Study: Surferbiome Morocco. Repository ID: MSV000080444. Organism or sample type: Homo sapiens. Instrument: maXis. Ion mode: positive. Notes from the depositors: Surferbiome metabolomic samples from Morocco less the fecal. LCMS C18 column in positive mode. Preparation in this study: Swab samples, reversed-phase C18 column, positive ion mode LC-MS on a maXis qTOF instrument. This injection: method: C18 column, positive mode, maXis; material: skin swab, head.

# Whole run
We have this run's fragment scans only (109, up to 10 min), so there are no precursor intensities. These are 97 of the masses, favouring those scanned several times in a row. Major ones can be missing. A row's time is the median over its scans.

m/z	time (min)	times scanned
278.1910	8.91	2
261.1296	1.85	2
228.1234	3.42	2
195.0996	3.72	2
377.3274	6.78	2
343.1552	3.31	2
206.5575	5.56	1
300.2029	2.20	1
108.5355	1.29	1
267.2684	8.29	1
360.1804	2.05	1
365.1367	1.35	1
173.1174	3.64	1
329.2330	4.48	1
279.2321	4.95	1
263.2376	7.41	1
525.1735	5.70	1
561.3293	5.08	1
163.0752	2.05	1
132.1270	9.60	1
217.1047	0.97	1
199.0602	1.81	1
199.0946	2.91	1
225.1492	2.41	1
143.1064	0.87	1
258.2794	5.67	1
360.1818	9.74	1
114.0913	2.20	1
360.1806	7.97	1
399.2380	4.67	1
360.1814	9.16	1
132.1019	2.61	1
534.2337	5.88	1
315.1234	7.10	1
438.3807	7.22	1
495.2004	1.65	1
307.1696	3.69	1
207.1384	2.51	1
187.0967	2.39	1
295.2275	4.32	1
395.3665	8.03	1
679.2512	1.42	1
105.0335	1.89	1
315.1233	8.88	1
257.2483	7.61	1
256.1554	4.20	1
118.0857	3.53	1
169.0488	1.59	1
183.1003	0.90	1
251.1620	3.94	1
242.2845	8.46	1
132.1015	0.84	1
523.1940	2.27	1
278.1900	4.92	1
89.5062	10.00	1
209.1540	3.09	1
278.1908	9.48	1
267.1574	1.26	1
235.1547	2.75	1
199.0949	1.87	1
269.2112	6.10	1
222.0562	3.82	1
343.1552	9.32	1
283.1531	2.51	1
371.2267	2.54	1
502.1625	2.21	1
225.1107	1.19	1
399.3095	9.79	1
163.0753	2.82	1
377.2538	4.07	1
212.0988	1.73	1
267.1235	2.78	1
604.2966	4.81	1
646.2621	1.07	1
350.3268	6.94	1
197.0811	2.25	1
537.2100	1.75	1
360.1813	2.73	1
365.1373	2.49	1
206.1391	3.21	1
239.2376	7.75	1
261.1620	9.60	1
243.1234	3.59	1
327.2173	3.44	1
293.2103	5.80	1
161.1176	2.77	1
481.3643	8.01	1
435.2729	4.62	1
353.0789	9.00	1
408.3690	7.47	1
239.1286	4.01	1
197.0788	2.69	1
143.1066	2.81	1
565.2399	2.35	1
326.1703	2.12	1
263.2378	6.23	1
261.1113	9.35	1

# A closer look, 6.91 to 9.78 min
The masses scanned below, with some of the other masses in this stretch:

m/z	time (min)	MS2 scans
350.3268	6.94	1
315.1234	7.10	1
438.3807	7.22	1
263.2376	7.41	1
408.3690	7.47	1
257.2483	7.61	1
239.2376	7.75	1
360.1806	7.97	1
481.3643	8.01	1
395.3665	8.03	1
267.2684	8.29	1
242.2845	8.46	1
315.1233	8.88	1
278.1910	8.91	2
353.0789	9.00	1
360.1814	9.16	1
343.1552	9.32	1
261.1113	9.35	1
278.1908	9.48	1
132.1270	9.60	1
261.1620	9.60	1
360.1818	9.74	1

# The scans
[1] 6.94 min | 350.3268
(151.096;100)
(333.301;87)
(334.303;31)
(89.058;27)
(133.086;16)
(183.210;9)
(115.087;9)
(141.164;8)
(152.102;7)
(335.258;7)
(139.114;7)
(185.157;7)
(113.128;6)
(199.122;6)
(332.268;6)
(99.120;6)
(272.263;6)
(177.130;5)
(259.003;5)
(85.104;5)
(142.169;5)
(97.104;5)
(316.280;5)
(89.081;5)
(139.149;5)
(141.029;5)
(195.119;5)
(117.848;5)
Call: Best ion formula, uncertain: C19H44NO4+. A better scan would help confirm this.

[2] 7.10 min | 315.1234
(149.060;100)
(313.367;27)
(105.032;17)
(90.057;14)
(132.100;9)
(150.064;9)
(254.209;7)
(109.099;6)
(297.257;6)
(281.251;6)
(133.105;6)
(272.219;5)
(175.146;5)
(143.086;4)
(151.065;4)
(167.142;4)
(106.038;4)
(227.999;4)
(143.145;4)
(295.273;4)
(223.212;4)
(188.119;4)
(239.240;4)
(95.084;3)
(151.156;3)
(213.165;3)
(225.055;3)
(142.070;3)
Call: Tentatively Diethylene glycol dibenzoate, O=C(OCCOCCOC(=O)c1ccccc1)c1ccccc1 (C18H18O5, [M+H]+).
Possible structures for C18H18O5 [M+H]+ (probability):
Diethylene glycol dibenzoate, O=C(OCCOCCOC(=O)c1ccccc1)c1ccccc1 (54%)
not listed (46%)
Fragment ions:
149.060 C9H9O2+ (loss of C9H10O3)
143.086 C11H11+ (loss of C7H8O5)

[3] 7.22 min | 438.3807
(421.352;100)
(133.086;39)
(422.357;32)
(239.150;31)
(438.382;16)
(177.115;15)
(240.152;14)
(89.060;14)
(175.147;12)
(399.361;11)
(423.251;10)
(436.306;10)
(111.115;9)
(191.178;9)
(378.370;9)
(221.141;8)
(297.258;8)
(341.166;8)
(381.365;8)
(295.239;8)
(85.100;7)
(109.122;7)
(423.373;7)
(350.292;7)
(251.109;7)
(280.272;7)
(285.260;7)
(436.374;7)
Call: Best ion formula, uncertain: C23H52NO6+. The call may need more than this one scan.
Possible structures for C23H48O6 [M+NH4]+ (probability):
2-[2-[2-[2-(2-tridecoxyethoxy)ethoxy]ethoxy]ethoxy]ethanol, CCCCCCCCCCCCCOCCOCCOCCOCCOCCO (16%)
not listed (84%)
Fragment ions:
438.382 C23H52NO6+ precursor
421.352 C23H49O6+ (loss of NH3)
350.292 C18H40NO5+ (loss of C5H12O)
239.150 C10H23O6+ (loss of C13H29N)
221.141 C10H21O5+
85.100 C6H13+

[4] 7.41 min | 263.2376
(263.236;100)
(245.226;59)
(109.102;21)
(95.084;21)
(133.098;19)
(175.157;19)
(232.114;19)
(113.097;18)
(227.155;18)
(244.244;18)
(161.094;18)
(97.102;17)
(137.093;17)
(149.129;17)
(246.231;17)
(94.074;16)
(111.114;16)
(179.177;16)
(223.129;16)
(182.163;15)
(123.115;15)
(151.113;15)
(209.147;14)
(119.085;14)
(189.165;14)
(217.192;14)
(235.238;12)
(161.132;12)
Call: Best ion formula, uncertain: C18H31O+. Much of the strong signal is not assigned to this ion.

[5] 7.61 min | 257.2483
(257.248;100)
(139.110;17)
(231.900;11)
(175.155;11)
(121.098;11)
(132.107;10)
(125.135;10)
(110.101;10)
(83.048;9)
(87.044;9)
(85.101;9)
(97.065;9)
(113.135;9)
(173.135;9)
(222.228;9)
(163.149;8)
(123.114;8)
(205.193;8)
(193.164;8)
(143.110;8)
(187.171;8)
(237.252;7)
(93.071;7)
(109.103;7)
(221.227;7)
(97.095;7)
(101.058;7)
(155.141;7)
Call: The ion is C16H33O2+. A better scan would help confirm this.

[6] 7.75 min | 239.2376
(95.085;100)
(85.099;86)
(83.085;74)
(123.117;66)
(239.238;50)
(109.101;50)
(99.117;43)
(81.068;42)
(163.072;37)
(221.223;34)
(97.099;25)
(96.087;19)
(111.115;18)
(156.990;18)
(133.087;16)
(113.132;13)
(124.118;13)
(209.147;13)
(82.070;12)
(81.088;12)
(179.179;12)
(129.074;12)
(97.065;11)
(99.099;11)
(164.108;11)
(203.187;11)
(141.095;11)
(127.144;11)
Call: Best ion formula, uncertain: C16H31O+.

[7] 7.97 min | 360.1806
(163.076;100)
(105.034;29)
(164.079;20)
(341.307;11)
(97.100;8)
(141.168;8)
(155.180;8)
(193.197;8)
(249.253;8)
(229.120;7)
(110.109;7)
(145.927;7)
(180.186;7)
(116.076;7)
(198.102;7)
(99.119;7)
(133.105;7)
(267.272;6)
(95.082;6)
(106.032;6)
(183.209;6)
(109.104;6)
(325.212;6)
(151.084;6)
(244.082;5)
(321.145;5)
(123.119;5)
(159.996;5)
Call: The ion is C20H26NO5+. A better scan would help confirm this.
Fragment ions:
163.076 C10H11O2+ (loss of C10H15NO3)
123.119 C9H15+
109.104 C8H13+
105.034 C7H5O+
99.119 C7H15+
97.100 C7H13+

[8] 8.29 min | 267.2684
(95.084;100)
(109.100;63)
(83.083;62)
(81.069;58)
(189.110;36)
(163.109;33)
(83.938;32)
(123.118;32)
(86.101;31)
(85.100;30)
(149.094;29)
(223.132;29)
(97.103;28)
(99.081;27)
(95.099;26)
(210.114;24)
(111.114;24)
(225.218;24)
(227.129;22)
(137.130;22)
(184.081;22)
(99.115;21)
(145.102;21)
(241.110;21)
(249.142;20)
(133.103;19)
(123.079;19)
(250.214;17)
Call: Best ion formula, uncertain: C18H35O+. Much of the strong signal is not assigned to this ion.

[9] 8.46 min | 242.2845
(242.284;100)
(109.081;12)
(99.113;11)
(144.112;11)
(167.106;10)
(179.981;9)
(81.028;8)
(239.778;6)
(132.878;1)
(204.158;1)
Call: Best ion formula, uncertain: C16H36N+. A better scan would help confirm this.

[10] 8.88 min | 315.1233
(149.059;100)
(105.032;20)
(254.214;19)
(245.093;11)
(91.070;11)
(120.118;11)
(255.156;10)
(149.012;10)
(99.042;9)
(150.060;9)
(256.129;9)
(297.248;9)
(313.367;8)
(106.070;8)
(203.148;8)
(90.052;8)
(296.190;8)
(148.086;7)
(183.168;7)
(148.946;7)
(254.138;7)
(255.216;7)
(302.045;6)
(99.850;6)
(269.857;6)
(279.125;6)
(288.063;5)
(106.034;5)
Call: Tentatively Diethylene glycol dibenzoate, O=C(OCCOCCOC(=O)c1ccccc1)c1ccccc1 (C18H18O5, [M+H]+).
Possible structures for C18H18O5 [M+H]+ (probability):
Diethylene glycol dibenzoate, O=C(OCCOCCOC(=O)c1ccccc1)c1ccccc1 (54%)
not listed (46%)
Fragment ions:
149.059 C9H9O2+ (loss of C9H10O3)

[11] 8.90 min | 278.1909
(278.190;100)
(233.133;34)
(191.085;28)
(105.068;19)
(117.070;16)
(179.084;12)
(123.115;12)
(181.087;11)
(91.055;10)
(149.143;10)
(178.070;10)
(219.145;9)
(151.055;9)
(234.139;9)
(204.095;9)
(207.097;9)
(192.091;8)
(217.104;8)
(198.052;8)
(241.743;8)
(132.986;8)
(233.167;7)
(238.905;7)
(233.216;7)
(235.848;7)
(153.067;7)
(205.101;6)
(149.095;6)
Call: Best ion formula, uncertain: C20H24N+.

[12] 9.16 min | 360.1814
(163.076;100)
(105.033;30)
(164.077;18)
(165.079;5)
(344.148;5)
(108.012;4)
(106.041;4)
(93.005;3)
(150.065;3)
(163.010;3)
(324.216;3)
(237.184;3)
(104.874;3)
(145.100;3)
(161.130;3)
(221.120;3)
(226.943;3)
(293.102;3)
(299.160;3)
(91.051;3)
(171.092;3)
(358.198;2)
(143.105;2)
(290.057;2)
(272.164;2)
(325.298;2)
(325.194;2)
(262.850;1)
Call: Best ion formula, uncertain: C20H26NO5+. A better scan would help confirm this.
Fragment ions:
163.076 C10H11O2+ (loss of C10H15NO3)
105.033 C7H5O+

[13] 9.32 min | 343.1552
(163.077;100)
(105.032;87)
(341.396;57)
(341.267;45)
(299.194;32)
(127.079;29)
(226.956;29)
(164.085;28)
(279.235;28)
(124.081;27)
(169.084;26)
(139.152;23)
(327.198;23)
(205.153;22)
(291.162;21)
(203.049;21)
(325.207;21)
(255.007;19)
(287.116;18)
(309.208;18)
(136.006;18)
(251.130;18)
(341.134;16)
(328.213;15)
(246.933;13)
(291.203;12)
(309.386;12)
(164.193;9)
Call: The ion is C20H23O5+. A better scan would help confirm this. Much of the strong signal is not assigned to this ion.

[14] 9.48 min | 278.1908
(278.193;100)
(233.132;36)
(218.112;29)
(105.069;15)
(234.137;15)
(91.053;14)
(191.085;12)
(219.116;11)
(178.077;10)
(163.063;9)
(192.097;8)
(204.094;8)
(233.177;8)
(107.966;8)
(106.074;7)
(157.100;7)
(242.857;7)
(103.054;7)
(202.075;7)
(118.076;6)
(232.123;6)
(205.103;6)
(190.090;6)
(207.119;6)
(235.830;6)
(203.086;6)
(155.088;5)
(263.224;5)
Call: The ion is C20H24N+.

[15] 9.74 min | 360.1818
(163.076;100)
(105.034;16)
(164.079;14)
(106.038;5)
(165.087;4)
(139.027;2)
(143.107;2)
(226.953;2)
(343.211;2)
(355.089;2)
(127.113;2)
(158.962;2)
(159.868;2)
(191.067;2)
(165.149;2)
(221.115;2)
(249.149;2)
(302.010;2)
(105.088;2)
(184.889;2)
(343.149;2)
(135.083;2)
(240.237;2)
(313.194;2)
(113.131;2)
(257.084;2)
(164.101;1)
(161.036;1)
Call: Tentatively Di(propylene glycol) dibenzoate, CC(COCC(C)OC(=O)c1ccccc1)OC(=O)c1ccccc1 (C20H22O5, [M+NH4]+). Class: Benzene and substituted derivatives. A better scan would help confirm this.
Possible structures for C20H22O5 [M+NH4]+ (probability):
Di(propylene glycol) dibenzoate, CC(COCC(C)OC(=O)c1ccccc1)OC(=O)c1ccccc1 (56%)
2-(2-benzoyloxypropoxy)propyl benzoate, CC(COC(=O)c1ccccc1)OCC(C)OC(=O)c1ccccc1 (10%)
2-(1-benzoyloxypropan-2-yloxy)propyl benzoate, CC(COC(=O)c1ccccc1)OC(C)COC(=O)c1ccccc1 (5%)
3-(3-benzoyloxypropoxy)propyl benzoate, O=C(OCCCOCCCOC(=O)c1ccccc1)c1ccccc1 (4%)
not listed (25%)
Fragment ions:
163.076 C10H11O2+ (loss of C10H15NO3)
105.034 C7H5O+

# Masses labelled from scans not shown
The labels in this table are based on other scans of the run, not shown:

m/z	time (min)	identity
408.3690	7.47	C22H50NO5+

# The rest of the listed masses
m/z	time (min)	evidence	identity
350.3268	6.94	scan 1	tentatively C19H44NO4+
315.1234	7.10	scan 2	tentatively Diethylene glycol dibenzoate, C18H18O5 [M+H]+, usually a lab contaminant
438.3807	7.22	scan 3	tentatively C23H52NO6+
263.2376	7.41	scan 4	tentatively C18H31O+ (the spectrum may be mixed)
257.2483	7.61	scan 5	probably C16H33O2+
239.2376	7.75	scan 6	tentatively C16H31O+
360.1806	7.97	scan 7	probably C20H26NO5+
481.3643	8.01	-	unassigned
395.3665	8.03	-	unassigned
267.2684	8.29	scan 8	tentatively C18H35O+ (the spectrum may be mixed)
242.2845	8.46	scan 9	tentatively C16H36N+
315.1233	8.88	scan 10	tentatively Diethylene glycol dibenzoate, C18H18O5 [M+H]+, usually a lab contaminant
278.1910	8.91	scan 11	tentatively C20H24N+
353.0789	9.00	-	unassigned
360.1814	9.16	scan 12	tentatively C20H26NO5+
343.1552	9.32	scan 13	probably C20H23O5+ (the spectrum may be mixed)
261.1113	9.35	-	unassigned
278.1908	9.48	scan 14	probably C20H24N+
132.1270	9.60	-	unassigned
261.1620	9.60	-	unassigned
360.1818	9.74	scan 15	tentatively Di(propylene glycol) dibenzoate, C20H22O5 [M+NH4]+, usually a lab contaminant